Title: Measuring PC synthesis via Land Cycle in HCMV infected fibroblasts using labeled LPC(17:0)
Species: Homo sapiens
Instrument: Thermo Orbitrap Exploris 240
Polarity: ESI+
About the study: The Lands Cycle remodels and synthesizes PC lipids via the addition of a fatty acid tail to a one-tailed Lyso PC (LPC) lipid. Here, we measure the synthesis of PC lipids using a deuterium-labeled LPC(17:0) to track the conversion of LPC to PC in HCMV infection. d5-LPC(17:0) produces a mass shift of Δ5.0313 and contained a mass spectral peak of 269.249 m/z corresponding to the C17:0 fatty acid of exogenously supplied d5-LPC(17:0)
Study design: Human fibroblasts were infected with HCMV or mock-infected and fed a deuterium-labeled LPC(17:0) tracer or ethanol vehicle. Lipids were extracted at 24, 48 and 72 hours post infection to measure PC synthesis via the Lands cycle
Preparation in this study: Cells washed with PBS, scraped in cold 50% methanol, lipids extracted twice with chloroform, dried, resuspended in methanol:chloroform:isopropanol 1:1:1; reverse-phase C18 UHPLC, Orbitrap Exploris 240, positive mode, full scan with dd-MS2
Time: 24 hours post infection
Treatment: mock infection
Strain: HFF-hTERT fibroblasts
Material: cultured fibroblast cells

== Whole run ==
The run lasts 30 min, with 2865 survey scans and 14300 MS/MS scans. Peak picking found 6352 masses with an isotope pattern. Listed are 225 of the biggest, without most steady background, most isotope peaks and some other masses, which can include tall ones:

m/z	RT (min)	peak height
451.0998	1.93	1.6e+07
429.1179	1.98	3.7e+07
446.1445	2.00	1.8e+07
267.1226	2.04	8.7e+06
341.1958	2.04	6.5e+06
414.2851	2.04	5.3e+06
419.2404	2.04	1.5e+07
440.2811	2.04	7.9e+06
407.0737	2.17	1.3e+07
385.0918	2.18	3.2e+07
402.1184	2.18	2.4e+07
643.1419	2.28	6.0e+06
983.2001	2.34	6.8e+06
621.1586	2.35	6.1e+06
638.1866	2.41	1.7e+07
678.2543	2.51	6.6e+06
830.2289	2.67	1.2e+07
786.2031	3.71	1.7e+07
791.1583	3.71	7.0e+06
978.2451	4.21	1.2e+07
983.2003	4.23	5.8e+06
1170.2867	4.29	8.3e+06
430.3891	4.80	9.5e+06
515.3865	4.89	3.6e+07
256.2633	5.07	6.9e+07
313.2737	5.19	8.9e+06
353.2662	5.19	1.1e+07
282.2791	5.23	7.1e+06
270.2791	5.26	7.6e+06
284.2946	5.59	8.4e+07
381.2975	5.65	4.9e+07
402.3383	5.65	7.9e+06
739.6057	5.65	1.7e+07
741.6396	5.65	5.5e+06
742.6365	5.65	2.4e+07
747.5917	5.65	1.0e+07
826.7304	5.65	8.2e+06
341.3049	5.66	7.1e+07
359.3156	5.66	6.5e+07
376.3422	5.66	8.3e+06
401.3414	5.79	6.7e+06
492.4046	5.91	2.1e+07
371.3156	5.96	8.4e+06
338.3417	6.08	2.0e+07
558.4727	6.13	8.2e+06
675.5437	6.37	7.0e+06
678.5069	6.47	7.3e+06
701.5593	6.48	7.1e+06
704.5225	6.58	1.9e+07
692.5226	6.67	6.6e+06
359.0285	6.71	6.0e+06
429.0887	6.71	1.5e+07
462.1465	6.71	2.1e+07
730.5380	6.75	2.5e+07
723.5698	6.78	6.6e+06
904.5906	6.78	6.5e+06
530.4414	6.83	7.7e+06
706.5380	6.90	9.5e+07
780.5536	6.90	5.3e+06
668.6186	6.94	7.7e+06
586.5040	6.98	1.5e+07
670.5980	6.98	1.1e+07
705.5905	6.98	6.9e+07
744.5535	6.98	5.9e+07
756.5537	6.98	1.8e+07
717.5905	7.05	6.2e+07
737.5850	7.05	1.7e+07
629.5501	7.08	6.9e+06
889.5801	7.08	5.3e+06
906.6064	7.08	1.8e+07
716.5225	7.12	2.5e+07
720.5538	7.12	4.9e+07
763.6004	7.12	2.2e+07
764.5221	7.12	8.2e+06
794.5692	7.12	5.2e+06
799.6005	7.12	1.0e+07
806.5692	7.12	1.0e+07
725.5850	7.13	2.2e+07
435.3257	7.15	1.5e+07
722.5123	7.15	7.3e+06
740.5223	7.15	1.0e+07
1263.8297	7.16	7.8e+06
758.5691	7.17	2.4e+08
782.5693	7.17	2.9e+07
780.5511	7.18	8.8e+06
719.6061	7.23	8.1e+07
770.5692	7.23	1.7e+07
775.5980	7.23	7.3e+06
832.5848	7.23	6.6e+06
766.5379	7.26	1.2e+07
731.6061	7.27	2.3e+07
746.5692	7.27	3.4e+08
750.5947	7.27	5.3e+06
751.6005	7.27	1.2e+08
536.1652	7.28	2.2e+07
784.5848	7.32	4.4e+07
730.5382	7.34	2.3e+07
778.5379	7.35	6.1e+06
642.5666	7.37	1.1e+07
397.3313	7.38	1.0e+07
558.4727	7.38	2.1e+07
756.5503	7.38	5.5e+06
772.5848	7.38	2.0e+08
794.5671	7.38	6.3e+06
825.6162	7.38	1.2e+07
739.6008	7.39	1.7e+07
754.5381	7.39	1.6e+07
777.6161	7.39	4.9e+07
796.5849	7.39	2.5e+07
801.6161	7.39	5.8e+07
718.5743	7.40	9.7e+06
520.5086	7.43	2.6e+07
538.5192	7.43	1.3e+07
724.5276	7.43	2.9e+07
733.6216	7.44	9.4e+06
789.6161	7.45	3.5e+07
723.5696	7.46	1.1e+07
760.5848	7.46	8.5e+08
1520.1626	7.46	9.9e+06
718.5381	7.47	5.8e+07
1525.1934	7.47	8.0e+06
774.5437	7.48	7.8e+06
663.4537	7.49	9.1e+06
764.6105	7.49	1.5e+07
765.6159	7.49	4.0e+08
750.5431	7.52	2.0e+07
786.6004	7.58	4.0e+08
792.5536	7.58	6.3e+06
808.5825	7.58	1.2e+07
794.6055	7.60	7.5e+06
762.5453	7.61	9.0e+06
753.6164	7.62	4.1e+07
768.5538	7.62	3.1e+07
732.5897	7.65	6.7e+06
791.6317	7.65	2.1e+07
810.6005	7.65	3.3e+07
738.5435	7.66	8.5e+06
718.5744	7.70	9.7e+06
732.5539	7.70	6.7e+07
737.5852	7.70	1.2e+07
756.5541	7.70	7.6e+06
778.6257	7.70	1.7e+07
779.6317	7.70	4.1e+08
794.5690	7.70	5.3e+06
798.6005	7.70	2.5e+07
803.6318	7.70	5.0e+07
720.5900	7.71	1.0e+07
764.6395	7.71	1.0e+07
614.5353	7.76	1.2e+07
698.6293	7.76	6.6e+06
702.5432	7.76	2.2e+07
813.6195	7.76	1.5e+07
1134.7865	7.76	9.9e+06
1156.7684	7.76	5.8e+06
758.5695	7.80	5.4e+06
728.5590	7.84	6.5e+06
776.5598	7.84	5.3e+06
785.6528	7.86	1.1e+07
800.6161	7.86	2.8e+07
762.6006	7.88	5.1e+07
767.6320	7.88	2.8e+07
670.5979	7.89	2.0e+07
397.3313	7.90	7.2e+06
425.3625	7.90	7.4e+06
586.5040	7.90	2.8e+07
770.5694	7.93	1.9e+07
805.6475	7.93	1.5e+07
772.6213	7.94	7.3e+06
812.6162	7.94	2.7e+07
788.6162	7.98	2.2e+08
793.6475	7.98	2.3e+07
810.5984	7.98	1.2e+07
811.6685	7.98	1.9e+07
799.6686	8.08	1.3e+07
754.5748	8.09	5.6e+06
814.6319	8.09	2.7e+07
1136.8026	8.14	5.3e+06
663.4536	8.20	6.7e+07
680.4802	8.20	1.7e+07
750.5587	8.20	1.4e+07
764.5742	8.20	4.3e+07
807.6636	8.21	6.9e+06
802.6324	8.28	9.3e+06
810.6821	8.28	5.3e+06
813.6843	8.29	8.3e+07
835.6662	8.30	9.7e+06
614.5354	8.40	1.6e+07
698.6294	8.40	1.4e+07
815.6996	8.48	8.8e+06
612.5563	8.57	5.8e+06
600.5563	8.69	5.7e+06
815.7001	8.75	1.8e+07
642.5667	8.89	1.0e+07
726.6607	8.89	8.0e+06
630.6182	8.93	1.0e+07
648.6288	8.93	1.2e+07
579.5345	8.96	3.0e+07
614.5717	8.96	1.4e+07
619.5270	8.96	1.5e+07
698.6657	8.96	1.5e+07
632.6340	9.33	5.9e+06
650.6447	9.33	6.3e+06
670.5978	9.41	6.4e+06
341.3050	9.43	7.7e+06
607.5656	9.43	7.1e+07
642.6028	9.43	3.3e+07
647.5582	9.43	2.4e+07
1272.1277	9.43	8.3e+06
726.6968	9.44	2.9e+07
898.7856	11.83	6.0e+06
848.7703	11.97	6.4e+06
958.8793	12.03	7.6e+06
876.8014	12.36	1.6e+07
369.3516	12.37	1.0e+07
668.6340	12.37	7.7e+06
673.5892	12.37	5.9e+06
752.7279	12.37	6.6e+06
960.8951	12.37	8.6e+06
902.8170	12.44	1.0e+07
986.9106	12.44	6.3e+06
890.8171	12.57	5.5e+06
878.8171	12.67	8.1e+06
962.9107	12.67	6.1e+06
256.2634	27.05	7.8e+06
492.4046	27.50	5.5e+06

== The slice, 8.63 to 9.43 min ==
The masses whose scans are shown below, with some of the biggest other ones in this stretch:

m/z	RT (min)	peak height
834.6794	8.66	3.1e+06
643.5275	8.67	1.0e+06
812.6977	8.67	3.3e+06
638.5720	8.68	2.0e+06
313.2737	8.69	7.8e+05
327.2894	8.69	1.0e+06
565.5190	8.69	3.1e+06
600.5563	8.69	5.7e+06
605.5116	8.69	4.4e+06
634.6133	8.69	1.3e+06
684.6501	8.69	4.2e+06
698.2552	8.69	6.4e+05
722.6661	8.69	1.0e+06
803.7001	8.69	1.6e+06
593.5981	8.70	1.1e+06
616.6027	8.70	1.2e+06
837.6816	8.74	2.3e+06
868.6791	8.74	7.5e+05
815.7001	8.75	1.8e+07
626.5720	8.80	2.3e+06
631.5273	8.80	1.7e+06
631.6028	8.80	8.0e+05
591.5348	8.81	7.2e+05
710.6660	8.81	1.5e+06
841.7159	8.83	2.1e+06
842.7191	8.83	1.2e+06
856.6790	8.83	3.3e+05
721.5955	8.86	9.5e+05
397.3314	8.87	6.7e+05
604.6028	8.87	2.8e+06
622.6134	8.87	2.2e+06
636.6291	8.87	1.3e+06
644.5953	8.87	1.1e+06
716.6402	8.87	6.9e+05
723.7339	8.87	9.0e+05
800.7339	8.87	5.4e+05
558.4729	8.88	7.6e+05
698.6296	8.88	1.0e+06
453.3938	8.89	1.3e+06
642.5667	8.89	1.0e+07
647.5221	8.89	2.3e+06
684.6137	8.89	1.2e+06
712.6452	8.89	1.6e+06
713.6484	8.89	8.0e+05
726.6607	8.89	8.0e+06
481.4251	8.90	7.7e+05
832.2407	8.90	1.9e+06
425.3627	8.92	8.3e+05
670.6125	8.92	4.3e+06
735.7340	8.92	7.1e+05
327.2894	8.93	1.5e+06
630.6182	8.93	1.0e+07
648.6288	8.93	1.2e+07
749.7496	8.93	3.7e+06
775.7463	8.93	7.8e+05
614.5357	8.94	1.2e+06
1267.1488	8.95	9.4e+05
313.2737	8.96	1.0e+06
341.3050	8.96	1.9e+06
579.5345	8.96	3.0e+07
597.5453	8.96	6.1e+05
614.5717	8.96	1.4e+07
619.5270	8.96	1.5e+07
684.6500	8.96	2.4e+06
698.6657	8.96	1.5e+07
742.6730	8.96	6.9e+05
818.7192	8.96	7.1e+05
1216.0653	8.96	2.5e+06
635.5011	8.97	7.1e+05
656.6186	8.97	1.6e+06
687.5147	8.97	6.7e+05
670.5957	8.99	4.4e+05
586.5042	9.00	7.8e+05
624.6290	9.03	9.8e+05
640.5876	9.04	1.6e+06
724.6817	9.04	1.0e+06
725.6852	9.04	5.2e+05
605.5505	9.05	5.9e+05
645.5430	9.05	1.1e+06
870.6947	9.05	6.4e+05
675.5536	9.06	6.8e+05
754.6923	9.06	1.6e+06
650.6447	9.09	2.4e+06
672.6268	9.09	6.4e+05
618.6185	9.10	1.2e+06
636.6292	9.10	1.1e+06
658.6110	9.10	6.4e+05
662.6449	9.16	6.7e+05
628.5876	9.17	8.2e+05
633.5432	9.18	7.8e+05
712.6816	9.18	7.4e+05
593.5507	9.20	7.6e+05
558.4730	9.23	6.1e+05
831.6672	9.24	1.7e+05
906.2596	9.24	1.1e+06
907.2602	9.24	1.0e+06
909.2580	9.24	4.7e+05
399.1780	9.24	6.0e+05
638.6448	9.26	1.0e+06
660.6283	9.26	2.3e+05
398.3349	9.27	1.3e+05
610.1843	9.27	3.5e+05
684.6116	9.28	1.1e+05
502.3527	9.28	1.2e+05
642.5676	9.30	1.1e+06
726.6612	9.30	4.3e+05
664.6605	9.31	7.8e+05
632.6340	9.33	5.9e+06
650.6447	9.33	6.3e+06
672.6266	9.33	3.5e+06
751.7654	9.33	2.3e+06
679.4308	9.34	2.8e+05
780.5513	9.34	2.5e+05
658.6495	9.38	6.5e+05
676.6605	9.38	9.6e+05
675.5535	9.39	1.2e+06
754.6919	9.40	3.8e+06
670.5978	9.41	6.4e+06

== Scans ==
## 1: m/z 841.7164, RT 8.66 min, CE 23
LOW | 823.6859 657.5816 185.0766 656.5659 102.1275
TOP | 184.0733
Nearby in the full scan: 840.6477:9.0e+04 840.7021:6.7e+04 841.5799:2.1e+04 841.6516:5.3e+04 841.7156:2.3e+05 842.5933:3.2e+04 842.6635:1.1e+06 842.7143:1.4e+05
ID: Level 3: SM 44:2;O2 | C49H97N2O6P | [M+H]+.
Peak formulas, by exact mass: 184.0733 = C5H15NO4P+

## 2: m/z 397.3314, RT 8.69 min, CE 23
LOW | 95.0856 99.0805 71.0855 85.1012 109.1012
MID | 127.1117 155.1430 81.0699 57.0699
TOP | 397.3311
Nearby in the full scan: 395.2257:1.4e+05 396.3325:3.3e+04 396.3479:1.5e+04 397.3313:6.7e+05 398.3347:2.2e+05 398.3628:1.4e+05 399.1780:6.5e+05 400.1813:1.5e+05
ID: Composition C24H45O4+; not identified further. Likely class: Fatty Acyls.
Peak formulas, by exact mass: 57.0699 = C4H9+ | 71.0855 = C5H11+ | 81.0699 = C6H9+ | 85.1012 = C6H13+ | 95.0856 = C7H11+ | 99.0805 = C6H11O+ | 109.1012 = C8H13+ | 127.1117 = C8H15O+ | 155.1430 = C10H19O+ | 397.3311 = C24H45O4+ (precursor)

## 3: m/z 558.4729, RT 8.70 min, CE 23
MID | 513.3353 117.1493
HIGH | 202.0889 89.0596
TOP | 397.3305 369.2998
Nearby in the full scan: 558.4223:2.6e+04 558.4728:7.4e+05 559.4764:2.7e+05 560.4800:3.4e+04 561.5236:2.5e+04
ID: Best ion formula, uncertain: C32H64NO6+.
Peak formulas, by exact mass: 369.2998 = C22H41O4+ | 397.3305 = C24H45O4+

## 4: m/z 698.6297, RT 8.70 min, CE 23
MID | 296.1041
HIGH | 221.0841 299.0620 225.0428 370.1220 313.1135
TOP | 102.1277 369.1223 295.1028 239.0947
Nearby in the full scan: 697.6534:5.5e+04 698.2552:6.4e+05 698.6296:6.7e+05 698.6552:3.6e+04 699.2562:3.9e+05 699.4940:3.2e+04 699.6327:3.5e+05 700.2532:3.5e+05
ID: Best ion formula, uncertain: C42H84NO6+. A better scan would help confirm this. The spectrum may be mixed.

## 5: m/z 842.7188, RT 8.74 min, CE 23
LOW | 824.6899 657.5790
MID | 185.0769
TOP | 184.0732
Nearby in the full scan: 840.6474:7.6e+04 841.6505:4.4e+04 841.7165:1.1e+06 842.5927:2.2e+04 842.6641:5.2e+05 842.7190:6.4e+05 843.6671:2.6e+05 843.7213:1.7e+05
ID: Lipid SM 44:2;O2 (C49H97N2O6P, [M+H]+); chains and positions are not fixed. The selected precursor is its M+1 isotope peak.

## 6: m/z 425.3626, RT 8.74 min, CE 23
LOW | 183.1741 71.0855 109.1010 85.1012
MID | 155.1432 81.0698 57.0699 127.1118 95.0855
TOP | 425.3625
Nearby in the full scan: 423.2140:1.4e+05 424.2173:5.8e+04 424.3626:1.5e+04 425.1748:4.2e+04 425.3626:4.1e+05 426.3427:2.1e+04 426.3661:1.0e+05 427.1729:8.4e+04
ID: Composition C26H49O4+; not identified further. May be an in-source fragment.
Peak formulas, by exact mass: 57.0699 = C4H9+ | 71.0855 = C5H11+ | 81.0698 = C6H9+ | 85.1012 = C6H13+ | 95.0855 = C7H11+ | 109.1010 = C8H13+ | 127.1118 = C8H15O+ | 155.1432 = C10H19O+ | 183.1741 = C12H23O+ | 425.3625 = C26H49O4+ (precursor)

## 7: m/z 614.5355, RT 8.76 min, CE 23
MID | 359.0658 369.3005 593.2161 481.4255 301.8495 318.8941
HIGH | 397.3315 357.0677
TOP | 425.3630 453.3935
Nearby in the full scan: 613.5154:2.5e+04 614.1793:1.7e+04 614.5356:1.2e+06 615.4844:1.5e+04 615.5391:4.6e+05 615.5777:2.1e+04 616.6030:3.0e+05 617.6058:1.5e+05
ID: Likely formula C36H68O6 ([M+NH4]+, ion C36H72NO6+). Likely class: Glycerolipids.
Peak formulas, by exact mass: 369.3005 = C22H41O4+ | 397.3315 = C24H45O4+ | 425.3630 = C26H49O4+ | 453.3935 = C28H53O4+ | 481.4255 = C30H57O4+

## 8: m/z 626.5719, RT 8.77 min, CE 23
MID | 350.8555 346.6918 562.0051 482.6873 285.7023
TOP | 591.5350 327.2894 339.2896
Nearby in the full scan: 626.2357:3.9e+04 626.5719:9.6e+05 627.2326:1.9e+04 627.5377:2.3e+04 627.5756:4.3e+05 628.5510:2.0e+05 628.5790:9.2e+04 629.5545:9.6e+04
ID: [M+NH4]+ of DG 17:0_18:1, C38H72O5 (rule-based lipid annotation). Chain lengths come from the fragments; sn-positions and double-bond positions are open.
Peak formulas, by exact mass: 327.2894 = C20H39O3+ | 339.2896 = C21H39O3+ | 591.5350 = C38H71O4+ loss of H2O + NH3

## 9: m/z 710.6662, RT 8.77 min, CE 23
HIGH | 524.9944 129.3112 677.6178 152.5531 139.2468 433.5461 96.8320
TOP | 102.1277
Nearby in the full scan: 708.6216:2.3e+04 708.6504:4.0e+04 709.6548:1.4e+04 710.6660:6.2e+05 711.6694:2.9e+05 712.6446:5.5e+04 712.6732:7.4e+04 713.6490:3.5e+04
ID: Best ion formula, uncertain: C44H88NO5+. Much of the strong signal is not assigned to this ion.

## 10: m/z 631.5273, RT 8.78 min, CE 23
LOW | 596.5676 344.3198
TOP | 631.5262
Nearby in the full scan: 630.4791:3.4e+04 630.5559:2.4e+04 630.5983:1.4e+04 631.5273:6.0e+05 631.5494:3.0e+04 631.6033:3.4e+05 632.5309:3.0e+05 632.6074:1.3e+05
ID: Elutes with scan 8, and together they fit one molecule, C38H72O5, as [M+NH4]+ there and [M+Na]+ here. The ion is then C38H72NaO5+.

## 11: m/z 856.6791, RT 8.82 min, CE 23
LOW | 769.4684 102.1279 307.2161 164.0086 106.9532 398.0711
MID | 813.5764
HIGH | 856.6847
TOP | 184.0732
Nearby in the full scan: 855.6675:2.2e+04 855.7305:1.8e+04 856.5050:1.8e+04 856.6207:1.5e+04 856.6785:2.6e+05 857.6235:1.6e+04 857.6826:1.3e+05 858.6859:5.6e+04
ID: Best ion formula, uncertain: C49H95NO8P+. Likely class: Glycerophospholipids.
Peak formulas, by exact mass: 184.0732 = C5H15NO4P+ | 856.6847 = C49H95NO8P+ (precursor)

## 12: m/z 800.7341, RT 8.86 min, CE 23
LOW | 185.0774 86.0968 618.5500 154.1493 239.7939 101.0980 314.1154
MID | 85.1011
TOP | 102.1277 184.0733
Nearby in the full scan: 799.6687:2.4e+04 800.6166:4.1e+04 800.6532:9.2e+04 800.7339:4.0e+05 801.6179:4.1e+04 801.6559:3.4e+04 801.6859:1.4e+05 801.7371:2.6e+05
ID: Unknown.

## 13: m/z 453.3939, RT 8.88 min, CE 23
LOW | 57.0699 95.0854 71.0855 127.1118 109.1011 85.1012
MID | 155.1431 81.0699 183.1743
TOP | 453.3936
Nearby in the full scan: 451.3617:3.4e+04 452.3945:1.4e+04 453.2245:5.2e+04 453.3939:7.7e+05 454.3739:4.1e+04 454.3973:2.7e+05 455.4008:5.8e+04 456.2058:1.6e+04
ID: Composition C28H53O4+; not identified further. May be an in-source fragment.
Peak formulas, by exact mass: 57.0699 = C4H9+ | 71.0855 = C5H11+ | 81.0699 = C6H9+ | 85.1012 = C6H13+ | 95.0854 = C7H11+ | 109.1011 = C8H13+ | 127.1118 = C8H15O+ | 155.1431 = C10H19O+ | 183.1743 = C12H23O+ | 453.3936 = C28H53O4+ (precursor)

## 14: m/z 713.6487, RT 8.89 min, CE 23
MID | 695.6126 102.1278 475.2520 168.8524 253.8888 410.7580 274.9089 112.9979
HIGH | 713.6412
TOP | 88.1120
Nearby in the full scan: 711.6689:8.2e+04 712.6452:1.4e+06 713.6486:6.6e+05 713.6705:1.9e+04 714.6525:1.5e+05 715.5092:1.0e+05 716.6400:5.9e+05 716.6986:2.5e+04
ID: Best ion formula, uncertain: C43H86NO6+. The selected precursor is its M+1 isotope peak.

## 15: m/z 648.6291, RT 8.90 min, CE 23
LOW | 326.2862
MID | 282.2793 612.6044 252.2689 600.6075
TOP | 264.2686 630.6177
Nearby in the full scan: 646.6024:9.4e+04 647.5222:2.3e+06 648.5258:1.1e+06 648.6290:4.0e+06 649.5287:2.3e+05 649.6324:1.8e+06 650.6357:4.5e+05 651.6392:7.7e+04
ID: The fragments point to ceramide: Cer 18:1;O2/24:1, C42H81NO3, [M+H]+.
Peak formulas, by exact mass: 252.2689 = C17H34N+ | 264.2686 = C18H34N+ | 282.2793 = C18H36NO+ | 600.6075 = C41H78NO+ loss of CH4O2 | 630.6177 = C42H80NO2+ loss of H2O

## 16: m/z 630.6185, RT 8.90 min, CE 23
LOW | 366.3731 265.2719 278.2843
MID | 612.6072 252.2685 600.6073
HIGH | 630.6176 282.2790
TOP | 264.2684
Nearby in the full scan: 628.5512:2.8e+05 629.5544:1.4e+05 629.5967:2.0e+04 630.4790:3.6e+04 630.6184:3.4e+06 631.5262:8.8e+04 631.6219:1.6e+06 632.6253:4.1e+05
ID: Comes out with scan 15, and together they fit one molecule, C42H81NO3, as [M+H]+ there and [M+H-H2O]+ here. The ion is then C42H80NO2+.
Peak formulas, by exact mass: 252.2685 = C17H34N+ | 264.2684 = C18H34N+ | 282.2790 = C18H36NO+ | 600.6073 = C41H78NO+ loss of CH2O | 612.6072 = C42H78NO+ loss of H2O | 630.6176 = C42H80NO2+ (precursor)

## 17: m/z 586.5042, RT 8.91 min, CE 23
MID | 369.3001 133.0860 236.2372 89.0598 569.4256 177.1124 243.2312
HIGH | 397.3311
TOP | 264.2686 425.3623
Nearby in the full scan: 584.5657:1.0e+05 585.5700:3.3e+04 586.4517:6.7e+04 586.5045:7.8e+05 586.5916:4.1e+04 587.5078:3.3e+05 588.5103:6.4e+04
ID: Composition C34H68NO6+; not identified further. Likely class: Glycerolipids.
Peak formulas, by exact mass: 236.2372 = C16H30N+ | 243.2312 = C15H31O2+ | 264.2686 = C18H34N+ | 369.3001 = C22H41O4+ | 397.3311 = C24H45O4+ | 425.3623 = C26H49O4+

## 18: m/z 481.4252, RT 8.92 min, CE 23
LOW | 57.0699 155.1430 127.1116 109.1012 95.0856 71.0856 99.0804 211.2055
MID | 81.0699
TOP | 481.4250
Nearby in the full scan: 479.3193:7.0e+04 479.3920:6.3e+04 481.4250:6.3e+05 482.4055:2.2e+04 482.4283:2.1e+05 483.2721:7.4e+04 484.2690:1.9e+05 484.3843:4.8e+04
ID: Composition C30H57O4+; not identified further. Likely class: Glycerolipids.
Peak formulas, by exact mass: 57.0699 = C4H9+ | 71.0856 = C5H11+ | 81.0699 = C6H9+ | 95.0856 = C7H11+ | 99.0804 = C6H11O+ | 109.1012 = C8H13+ | 127.1116 = C8H15O+ | 155.1430 = C10H19O+ | 211.2055 = C14H27O+ | 481.4250 = C30H57O4+ (precursor)

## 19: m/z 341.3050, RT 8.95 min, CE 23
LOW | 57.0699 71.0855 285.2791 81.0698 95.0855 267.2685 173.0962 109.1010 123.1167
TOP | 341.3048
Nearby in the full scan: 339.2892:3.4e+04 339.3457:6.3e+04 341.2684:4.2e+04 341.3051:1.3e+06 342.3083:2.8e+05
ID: Composition C21H41O3+; not identified further. Likely class: Glycerolipids. May be an in-source fragment.
Peak formulas, by exact mass: 57.0699 = C4H9+ | 71.0855 = C5H11+ | 81.0698 = C6H9+ | 95.0855 = C7H11+ | 109.1010 = C8H13+ | 123.1167 = C9H15+ | 267.2685 = C18H35O+ loss of C3H6O2 | 285.2791 = C18H37O2+ loss of C3H4O | 341.3048 = C21H41O3+ (precursor)

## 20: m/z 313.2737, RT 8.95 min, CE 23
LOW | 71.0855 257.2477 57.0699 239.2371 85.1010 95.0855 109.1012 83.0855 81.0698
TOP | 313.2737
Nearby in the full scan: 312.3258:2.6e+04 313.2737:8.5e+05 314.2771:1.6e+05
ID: Composition C19H37O3+; not identified further. Likely class: Glycerolipids.
Peak formulas, by exact mass: 57.0699 = C4H9+ | 71.0855 = C5H11+ | 81.0698 = C6H9+ | 83.0855 = C6H11+ | 85.1010 = C6H13+ | 95.0855 = C7H11+ | 109.1012 = C8H13+ | 239.2371 = C16H31O+ loss of C3H6O2 | 257.2477 = C16H33O2+ loss of C3H4O | 313.2737 = C19H37O3+ (precursor)

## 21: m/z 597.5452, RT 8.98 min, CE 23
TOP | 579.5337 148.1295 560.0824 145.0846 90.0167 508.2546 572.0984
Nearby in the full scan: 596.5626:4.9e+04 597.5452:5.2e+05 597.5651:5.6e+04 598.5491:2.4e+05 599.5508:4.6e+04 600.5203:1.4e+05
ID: Best ion formula, uncertain: C37H73O5+.

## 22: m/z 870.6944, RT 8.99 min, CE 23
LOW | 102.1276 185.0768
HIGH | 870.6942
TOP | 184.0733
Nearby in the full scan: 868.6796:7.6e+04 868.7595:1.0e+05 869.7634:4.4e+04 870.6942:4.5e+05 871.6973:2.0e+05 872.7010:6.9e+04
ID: Likely formula C50H96NO8P ([M+H]+, ion C50H97NO8P+). Likely class: Glycerophospholipids.
Peak formulas, by exact mass: 184.0733 = C5H15NO4P+ | 870.6942 = C50H97NO8P+ (precursor)

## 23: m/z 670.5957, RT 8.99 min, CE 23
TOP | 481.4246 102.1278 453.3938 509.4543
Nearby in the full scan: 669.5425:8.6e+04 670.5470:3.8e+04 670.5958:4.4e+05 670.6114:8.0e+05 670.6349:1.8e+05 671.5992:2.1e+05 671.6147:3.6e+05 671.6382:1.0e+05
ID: Composition C40H80NO6+; not identified further. Likely class: Glycerolipids.
Peak formulas, by exact mass: 453.3938 = C28H53O4+ | 481.4246 = C30H57O4+

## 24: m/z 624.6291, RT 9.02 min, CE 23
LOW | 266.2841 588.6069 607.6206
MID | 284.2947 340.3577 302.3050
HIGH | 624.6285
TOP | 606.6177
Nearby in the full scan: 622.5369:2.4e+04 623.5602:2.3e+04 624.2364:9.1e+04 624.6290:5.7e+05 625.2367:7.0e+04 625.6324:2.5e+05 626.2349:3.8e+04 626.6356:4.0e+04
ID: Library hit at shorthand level: Cer 40:0;O2 | C40H81NO3 | [M+H]+. Class: ceramide.
Peak formulas, by exact mass: 266.2841 = C18H36N+ | 284.2947 = C18H38NO+ | 302.3050 = C18H40NO2+ | 340.3577 = C22H46NO+ | 588.6069 = C40H78NO+ loss of 2 H2O | 606.6177 = C40H80NO2+ loss of H2O | 624.6285 = C40H82NO3+ (precursor)

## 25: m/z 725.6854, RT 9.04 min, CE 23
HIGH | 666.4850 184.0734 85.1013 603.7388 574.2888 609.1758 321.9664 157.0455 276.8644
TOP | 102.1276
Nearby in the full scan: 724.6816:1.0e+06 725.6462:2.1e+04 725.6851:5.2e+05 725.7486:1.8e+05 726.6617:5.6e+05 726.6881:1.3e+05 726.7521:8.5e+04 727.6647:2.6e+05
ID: Unknown.

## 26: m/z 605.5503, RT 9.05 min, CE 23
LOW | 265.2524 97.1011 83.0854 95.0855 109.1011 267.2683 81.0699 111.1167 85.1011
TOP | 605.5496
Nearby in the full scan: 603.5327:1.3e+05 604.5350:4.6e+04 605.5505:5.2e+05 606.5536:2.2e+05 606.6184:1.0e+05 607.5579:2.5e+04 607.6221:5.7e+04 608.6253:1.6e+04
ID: Composition C39H73O4+; not identified further. Likely class: Glycerolipids.
Peak formulas, by exact mass: 81.0699 = C6H9+ | 83.0854 = C6H11+ | 85.1011 = C6H13+ | 95.0855 = C7H11+ | 97.1011 = C7H13+ | 109.1011 = C8H13+ | 111.1167 = C8H15+ | 265.2524 = C18H33O+ | 267.2683 = C18H35O+ | 605.5496 = C39H73O4+ (precursor)

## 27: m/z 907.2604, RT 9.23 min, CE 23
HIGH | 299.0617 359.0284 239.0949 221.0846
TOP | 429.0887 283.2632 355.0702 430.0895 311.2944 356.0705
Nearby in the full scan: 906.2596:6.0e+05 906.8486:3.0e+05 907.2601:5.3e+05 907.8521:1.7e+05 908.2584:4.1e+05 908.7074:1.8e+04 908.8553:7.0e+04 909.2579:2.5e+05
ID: No annotation.

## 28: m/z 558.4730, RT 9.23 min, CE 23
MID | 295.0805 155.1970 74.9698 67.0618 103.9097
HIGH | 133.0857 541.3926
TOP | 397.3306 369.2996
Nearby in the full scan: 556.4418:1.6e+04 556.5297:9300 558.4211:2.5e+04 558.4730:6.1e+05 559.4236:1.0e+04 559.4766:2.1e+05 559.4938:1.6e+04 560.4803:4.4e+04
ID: Best ion formula, uncertain: C32H64NO6+.
Peak formulas, by exact mass: 369.2996 = C22H41O4+ | 397.3306 = C24H45O4+

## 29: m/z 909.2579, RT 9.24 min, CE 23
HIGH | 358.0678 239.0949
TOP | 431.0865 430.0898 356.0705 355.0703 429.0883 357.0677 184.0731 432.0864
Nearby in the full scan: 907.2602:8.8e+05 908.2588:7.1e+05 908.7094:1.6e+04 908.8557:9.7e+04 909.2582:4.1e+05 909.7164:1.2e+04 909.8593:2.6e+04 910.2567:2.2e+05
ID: Unassigned.

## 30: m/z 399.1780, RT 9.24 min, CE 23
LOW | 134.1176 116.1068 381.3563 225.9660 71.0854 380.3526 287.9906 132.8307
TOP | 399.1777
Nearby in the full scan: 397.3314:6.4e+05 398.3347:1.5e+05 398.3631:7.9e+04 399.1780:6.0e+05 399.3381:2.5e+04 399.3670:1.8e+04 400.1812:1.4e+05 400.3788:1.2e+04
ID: No annotation.

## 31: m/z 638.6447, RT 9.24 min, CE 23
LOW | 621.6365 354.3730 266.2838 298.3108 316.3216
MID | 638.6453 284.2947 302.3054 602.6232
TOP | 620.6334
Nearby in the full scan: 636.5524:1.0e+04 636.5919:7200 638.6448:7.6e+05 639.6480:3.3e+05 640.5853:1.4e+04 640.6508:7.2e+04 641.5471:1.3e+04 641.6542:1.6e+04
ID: Probably Cer 41:0;O2, C41H83NO3, as [M+H]+.
Peak formulas, by exact mass: 284.2947 = C18H38NO+ | 302.3054 = C18H40NO2+ | 602.6232 = C41H80NO+ loss of 2 H2O | 620.6334 = C41H82NO2+ loss of H2O | 638.6453 = C41H84NO3+ (precursor)

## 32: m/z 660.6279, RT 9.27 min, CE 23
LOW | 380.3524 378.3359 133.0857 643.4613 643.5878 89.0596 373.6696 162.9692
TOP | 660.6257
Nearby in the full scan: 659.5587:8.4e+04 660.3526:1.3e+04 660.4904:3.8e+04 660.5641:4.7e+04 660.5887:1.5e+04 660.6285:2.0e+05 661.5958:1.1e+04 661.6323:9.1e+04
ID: Appears at about the same time as scan 31, and the two masses fit one molecule, C41H83NO3, as [M+H]+ there and [M+Na]+ here. So this ion is probably C41H83NNaO3+.

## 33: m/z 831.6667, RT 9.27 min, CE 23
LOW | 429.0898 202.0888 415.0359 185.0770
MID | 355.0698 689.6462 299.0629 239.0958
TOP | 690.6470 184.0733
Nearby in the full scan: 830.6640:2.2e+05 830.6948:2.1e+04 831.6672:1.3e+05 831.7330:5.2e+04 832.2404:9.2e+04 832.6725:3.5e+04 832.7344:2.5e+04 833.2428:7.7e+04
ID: Composition C47H93NO8P+; not identified further. The selected precursor is its M+1 isotope peak. The spectrum may be mixed.

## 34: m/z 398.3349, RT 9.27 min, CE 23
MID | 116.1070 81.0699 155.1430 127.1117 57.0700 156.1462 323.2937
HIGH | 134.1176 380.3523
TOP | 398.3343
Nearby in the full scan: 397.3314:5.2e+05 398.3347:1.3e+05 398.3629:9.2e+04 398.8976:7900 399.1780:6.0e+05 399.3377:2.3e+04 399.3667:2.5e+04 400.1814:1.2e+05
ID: Composition C24H45O4+; not identified further. The selected precursor is its M+1 isotope peak.

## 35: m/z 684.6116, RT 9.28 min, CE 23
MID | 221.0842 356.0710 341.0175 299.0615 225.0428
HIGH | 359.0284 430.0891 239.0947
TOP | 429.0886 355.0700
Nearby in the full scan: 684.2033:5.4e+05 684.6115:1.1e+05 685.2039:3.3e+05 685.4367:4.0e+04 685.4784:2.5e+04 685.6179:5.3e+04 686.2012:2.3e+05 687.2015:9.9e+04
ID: Reads as siloxane background ion. The spectrum may be mixed.

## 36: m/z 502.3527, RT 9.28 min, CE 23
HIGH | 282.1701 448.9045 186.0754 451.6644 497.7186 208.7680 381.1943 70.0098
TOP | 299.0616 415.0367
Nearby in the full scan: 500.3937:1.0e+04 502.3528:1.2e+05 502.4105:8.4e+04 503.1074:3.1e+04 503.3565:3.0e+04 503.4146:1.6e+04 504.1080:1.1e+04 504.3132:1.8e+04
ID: Reads as siloxane background ion. A better scan would help confirm this.

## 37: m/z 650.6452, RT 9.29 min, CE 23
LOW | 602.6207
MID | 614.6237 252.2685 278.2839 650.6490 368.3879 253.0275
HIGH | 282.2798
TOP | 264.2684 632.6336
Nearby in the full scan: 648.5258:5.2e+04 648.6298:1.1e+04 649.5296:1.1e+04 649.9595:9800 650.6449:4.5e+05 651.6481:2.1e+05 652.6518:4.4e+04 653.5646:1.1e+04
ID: Lipid: Cer 18:1;O2/24:0 (C42H83NO3, [M+H]+).
Peak formulas, by exact mass: 252.2685 = C17H34N+ | 264.2684 = C18H34N+ | 278.2839 = C19H36N+ | 282.2798 = C18H36NO+ | 368.3879 = C24H50NO+ | 614.6237 = C42H80NO+ loss of 2 H2O | 632.6336 = C42H82NO2+ loss of H2O | 650.6490 = C42H84NO3+ (precursor)

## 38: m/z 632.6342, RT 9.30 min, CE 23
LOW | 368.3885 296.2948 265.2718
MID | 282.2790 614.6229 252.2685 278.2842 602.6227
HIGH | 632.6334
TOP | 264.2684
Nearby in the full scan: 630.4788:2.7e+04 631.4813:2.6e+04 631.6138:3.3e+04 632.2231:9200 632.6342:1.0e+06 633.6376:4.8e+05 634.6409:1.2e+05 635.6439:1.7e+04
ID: Appears at about the same time as scan 37, and together they fit one molecule, C42H83NO3, as [M+H]+ there and [M+H-H2O]+ here. The ion is then C42H82NO2+.
Peak formulas, by exact mass: 252.2685 = C17H34N+ | 264.2684 = C18H34N+ | 278.2842 = C19H36N+ | 282.2790 = C18H36NO+ | 602.6227 = C41H80NO+ loss of CH2O | 614.6229 = C42H80NO+ loss of H2O | 632.6334 = C42H82NO2+ (precursor)

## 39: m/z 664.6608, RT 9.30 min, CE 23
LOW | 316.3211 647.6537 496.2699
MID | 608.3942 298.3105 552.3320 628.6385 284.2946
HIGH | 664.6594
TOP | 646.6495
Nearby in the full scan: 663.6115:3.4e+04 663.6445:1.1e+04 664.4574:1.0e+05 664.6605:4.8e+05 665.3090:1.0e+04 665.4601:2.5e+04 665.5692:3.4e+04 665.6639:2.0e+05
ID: Tentatively the lipid Cer 43:1;O2 (C43H85NO3, [M+H]+).
Peak formulas, by exact mass: 284.2946 = C18H38NO+ | 298.3105 = C19H40NO+ | 628.6385 = C43H82NO+ loss of 2 H2O | 646.6495 = C43H84NO2+ loss of H2O | 664.6594 = C43H86NO3+ (precursor)

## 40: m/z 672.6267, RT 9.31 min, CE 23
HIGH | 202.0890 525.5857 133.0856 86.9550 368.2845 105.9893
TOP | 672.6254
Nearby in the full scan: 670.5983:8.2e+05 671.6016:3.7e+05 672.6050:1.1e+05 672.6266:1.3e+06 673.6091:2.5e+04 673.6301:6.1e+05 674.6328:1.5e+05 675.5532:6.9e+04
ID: Comes out with scan 37, and the two masses fit one molecule, C42H83NO3, as [M+H]+ there and [M+Na]+ here. So this ion is probably C42H83NNaO3+.

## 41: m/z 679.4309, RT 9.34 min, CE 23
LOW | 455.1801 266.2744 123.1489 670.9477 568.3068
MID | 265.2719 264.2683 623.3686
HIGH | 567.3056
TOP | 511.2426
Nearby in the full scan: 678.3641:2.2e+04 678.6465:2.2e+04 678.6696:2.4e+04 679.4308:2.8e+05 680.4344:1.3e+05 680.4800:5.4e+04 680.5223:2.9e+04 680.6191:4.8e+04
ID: Formula candidates: C40H59N2O7+, score 0.09.

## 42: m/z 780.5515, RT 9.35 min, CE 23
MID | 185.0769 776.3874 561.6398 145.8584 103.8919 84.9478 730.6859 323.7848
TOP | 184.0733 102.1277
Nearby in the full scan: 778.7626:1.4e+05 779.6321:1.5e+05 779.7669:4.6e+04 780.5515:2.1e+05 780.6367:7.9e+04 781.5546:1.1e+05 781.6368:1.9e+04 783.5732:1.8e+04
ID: Best ion formula, uncertain: C42H80NNaO8P+. Likely class: Glycerophospholipids. Another ion of the same compound would help confirm this.
Peak formulas, by exact mass: 102.1277 = C6H16N+

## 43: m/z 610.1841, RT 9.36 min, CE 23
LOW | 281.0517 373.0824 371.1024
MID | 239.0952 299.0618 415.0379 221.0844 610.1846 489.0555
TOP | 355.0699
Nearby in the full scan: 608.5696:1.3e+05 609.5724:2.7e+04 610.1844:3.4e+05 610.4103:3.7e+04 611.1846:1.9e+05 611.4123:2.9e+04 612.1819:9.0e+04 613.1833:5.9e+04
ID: Reads as siloxane background ion.

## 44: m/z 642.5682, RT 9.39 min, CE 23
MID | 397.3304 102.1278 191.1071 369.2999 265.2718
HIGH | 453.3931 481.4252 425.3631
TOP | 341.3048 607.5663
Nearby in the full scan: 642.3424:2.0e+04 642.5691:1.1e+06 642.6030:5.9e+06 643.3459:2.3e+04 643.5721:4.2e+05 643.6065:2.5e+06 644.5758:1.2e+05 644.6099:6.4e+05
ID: Likely formula C38H72O6 ([M+NH4]+, ion C38H76NO6+). Likely class: Glycerolipids.
Peak formulas, by exact mass: 191.1071 = C12H15O2+ | 341.3048 = C21H41O3+ | 369.2999 = C22H41O4+ | 397.3304 = C24H45O4+ | 425.3631 = C26H49O4+ | 453.3931 = C28H53O4+ | 481.4252 = C30H57O4+

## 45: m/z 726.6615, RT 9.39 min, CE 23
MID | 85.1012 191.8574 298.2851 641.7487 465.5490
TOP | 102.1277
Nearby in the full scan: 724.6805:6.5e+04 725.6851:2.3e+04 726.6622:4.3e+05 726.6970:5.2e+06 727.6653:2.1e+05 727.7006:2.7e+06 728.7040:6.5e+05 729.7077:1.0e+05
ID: Best ion formula, uncertain: C44H88NO6+. A better scan would help confirm this. The spectrum may be mixed.
Peak formulas, by exact mass: 85.1012 = C6H13+ | 102.1277 = C6H16N+

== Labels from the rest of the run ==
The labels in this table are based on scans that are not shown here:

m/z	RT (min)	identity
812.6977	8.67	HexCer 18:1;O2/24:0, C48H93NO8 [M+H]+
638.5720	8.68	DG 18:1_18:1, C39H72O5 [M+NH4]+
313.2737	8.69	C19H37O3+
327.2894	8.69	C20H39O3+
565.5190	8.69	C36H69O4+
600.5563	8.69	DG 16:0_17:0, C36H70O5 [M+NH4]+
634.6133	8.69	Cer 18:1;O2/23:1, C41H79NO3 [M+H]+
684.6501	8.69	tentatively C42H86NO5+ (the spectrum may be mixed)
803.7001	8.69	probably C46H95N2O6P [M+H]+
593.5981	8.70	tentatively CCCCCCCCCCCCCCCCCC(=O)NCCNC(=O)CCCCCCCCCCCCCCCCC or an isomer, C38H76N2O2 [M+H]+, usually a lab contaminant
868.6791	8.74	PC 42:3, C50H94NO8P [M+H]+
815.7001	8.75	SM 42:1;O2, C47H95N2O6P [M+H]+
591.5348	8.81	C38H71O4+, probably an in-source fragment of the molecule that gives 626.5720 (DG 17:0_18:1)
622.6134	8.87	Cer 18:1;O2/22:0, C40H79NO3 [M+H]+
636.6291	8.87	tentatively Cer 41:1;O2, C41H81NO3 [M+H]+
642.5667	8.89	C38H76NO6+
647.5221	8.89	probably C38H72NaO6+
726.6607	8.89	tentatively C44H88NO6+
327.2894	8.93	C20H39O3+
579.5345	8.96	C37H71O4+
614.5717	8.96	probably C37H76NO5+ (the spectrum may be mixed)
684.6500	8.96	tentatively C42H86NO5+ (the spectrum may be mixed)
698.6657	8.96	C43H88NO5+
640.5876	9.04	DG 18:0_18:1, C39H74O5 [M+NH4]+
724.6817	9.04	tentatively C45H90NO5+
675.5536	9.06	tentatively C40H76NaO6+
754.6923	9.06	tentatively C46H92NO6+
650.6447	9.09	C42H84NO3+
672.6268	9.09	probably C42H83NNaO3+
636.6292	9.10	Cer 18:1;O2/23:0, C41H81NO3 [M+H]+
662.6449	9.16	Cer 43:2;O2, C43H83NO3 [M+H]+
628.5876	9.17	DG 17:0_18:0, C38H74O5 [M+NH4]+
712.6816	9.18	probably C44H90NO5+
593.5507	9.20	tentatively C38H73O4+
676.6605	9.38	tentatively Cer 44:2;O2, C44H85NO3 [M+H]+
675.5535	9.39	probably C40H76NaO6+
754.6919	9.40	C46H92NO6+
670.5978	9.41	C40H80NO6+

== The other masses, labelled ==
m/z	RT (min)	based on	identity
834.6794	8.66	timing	probably [M+Na]+ of the molecule that gives 812.6977 (HexCer 18:1;O2/24:0)
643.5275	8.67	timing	probably [M+Na]+ of the molecule that gives 638.5720 (DG 18:1_18:1)
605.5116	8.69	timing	probably [M+Na]+ of the molecule that gives 600.5563 (DG 16:0_17:0)
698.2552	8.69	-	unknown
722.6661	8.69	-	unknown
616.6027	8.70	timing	probably [M+H-H2O]+ of the molecule that gives 634.6133 (Cer 18:1;O2/23:1)
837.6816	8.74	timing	probably [M+Na]+ of the molecule that gives 815.7001 (SM 42:1;O2)
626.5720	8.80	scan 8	DG 17:0_18:1, C38H72O5 [M+NH4]+
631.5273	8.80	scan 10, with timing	probably [M+Na]+ of the molecule that gives 626.5720 (DG 17:0_18:1)
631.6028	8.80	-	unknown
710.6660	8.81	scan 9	tentatively C44H88NO5+ (the spectrum may be mixed)
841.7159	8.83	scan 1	SM 44:2;O2, C49H97N2O6P [M+H]+
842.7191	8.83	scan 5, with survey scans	probably an isotope peak of 841.7159
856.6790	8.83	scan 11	tentatively C49H95NO8P+
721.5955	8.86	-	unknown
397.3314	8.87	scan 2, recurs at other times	C24H45O4+ (perhaps background, or a peak's tail)
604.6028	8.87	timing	probably [M+H-H2O]+ of the molecule that gives 622.6134 (Cer 18:1;O2/22:0)
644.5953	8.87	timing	probably [M+Na]+ of the molecule that gives 622.6134 (Cer 18:1;O2/22:0)
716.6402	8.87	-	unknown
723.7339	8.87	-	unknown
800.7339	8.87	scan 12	unknown
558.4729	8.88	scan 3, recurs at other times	tentatively C32H64NO6+ (perhaps background, or a peak's tail)
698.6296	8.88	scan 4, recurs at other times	tentatively C42H84NO6+ (the spectrum may be mixed) (perhaps background, or a peak's tail)
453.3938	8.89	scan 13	C28H53O4+
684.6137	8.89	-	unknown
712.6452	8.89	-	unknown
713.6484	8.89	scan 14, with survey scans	probably an isotope peak of 712.6452
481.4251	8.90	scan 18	C30H57O4+
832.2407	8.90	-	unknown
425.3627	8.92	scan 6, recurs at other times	C26H49O4+ (perhaps background, or a peak's tail)
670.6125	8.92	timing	probably [M+Na]+ of the molecule that gives 648.6288 (Cer 18:1;O2/24:1)
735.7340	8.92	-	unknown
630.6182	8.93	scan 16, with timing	probably [M+H-H2O]+ of the molecule that gives 648.6288 (Cer 18:1;O2/24:1)
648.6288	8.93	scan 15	Cer 18:1;O2/24:1, C42H81NO3 [M+H]+
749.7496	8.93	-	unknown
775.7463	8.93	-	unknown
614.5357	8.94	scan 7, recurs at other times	probably C36H68O6 [M+NH4]+ (perhaps background, or a peak's tail)
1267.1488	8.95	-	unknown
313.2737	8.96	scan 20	C19H37O3+
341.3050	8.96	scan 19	C21H41O3+
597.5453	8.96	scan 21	tentatively C37H73O5+, which with 619.5270, 635.5011 and 1216.0653 fits [M+H]+ of C37H72O5
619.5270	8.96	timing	probably [M+Na]+ of the molecule that gives 597.5453 (tentatively C37H72O5)
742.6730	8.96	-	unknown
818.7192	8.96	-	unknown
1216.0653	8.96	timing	probably [2M+Na]+ of the molecule that gives 597.5453 (tentatively C37H72O5)
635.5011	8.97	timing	probably [M+K]+ of the molecule that gives 597.5453 (tentatively C37H72O5)
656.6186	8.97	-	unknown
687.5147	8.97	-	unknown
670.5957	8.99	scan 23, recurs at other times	C40H80NO6+ (perhaps background, or a peak's tail)
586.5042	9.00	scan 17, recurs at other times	C34H68NO6+ (perhaps background, or a peak's tail)
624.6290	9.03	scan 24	putatively Cer 40:0;O2, C40H81NO3 [M+H]+
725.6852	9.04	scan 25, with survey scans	probably an isotope peak of 724.6817
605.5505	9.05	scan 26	C39H73O4+
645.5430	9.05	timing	probably [M+Na]+ of the molecule that gives 640.5876 (DG 18:0_18:1)
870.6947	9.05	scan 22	probably C50H96NO8P [M+H]+
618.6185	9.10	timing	probably [M+H-H2O]+ of the molecule that gives 636.6292 (Cer 18:1;O2/23:0)
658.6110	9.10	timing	probably [M+Na]+ of the molecule that gives 636.6292 (Cer 18:1;O2/23:0)
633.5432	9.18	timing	probably [M+Na]+ of the molecule that gives 628.5876 (DG 17:0_18:0)
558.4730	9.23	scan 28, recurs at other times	tentatively C32H64NO6+ (perhaps background, or a peak's tail)
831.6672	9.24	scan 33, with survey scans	probably an isotope peak of 830.6639
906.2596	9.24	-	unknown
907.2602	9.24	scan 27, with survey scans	probably an isotope peak of 906.2596
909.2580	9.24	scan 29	unknown
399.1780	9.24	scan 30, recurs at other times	unknown (perhaps background, or a peak's tail)
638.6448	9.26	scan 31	likely Cer 41:0;O2, C41H83NO3 [M+H]+
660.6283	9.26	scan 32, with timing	probably [M+Na]+ of the molecule that gives 638.6448 (likely Cer 41:0;O2)
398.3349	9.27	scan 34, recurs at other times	perhaps an isotope peak of C24H45O4+ (perhaps background, or a peak's tail)
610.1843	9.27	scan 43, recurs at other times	probably a siloxane background ion (perhaps background, or a peak's tail)
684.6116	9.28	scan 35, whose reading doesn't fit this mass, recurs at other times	unknown (perhaps background, or a peak's tail)
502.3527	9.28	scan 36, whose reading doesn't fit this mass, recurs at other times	unknown (perhaps background, or a peak's tail)
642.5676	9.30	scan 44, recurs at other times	probably C38H72O6 [M+NH4]+ (perhaps background, or a peak's tail)
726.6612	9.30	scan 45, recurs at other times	tentatively C44H88NO6+ (the spectrum may be mixed) (perhaps background, or a peak's tail)
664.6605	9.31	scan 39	tentatively Cer 43:1;O2, C43H85NO3 [M+H]+
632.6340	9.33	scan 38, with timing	probably [M+H-H2O]+ of the molecule that gives 650.6447 (Cer 18:1;O2/24:0)
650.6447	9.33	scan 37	Cer 18:1;O2/24:0, C42H83NO3 [M+H]+
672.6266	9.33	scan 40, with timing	probably [M+Na]+ of the molecule that gives 650.6447 (Cer 18:1;O2/24:0)
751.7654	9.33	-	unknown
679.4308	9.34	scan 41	unknown
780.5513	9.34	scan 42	tentatively C42H80NNaO8P+
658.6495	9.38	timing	probably [M+H-H2O]+ of the molecule that gives 676.6605 (tentatively Cer 44:2;O2)

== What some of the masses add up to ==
- At 8.67 min, 2 masses probably come from one molecule, HexCer 18:1;O2/24:0 (C48H93NO8): 812.6977 [M+H]+ and 834.6794 [M+Na]+.
- At 8.68 min, 2 masses probably come from one molecule, DG 18:1_18:1 (C39H72O5): 638.5720 [M+NH4]+ and 643.5275 [M+Na]+.
- At 8.69 min, 2 masses probably come from one molecule, DG 16:0_17:0 (C36H70O5): 600.5563 [M+NH4]+ and 605.5116 [M+Na]+.
- At 8.69 min, 2 masses probably come from one molecule, Cer 18:1;O2/23:1 (C41H79NO3): 634.6133 [M+H]+ and 616.6027 [M+H-H2O]+.
- At 8.75 min, 2 masses probably come from one molecule, SM 42:1;O2 (C47H95N2O6P): 815.7001 [M+H]+ and 837.6816 [M+Na]+.
- At 8.80 min, 3 masses probably come from one molecule, DG 17:0_18:1 (C38H72O5): 626.5720 [M+NH4]+, 631.5273 [M+Na]+ and 591.5348 fragment.
- At 8.87 min, 3 masses probably come from one molecule, Cer 18:1;O2/22:0 (C40H79NO3): 622.6134 [M+H]+, 644.5953 [M+Na]+ and 604.6028 [M+H-H2O]+.
- At 8.93 min, 3 masses probably come from one molecule, Cer 18:1;O2/24:1 (C42H81NO3): 648.6288 [M+H]+, 670.6125 [M+Na]+ and 630.6182 [M+H-H2O]+.
- At 8.96 min, 4 masses probably come from one molecule, C37H72O5: 597.5453 [M+H]+, 619.5270 [M+Na]+, 635.5011 [M+K]+ and 1216.0653 [2M+Na]+.
- At 9.04 min, 2 masses probably come from one molecule, DG 18:0_18:1 (C39H74O5): 640.5876 [M+NH4]+ and 645.5430 [M+Na]+.
- At 9.10 min, 3 masses probably come from one molecule, Cer 18:1;O2/23:0 (C41H81NO3): 636.6292 [M+H]+, 658.6110 [M+Na]+ and 618.6185 [M+H-H2O]+.
- At 9.17 min, 2 masses probably come from one molecule, DG 17:0_18:0 (C38H74O5): 628.5876 [M+NH4]+ and 633.5432 [M+Na]+.
- At 9.26 min, 2 masses probably come from one molecule, likely Cer 41:0;O2 (C41H83NO3): 638.6448 [M+H]+ and 660.6283 [M+Na]+.
- At 9.33 min, 3 masses probably come from one molecule, Cer 18:1;O2/24:0 (C42H83NO3): 650.6447 [M+H]+, 672.6266 [M+Na]+ and 632.6340 [M+H-H2O]+.
- At 9.38 min, 2 masses probably come from one molecule, tentatively Cer 44:2;O2 (C44H85NO3): 676.6605 [M+H]+ and 658.6495 [M+H-H2O]+.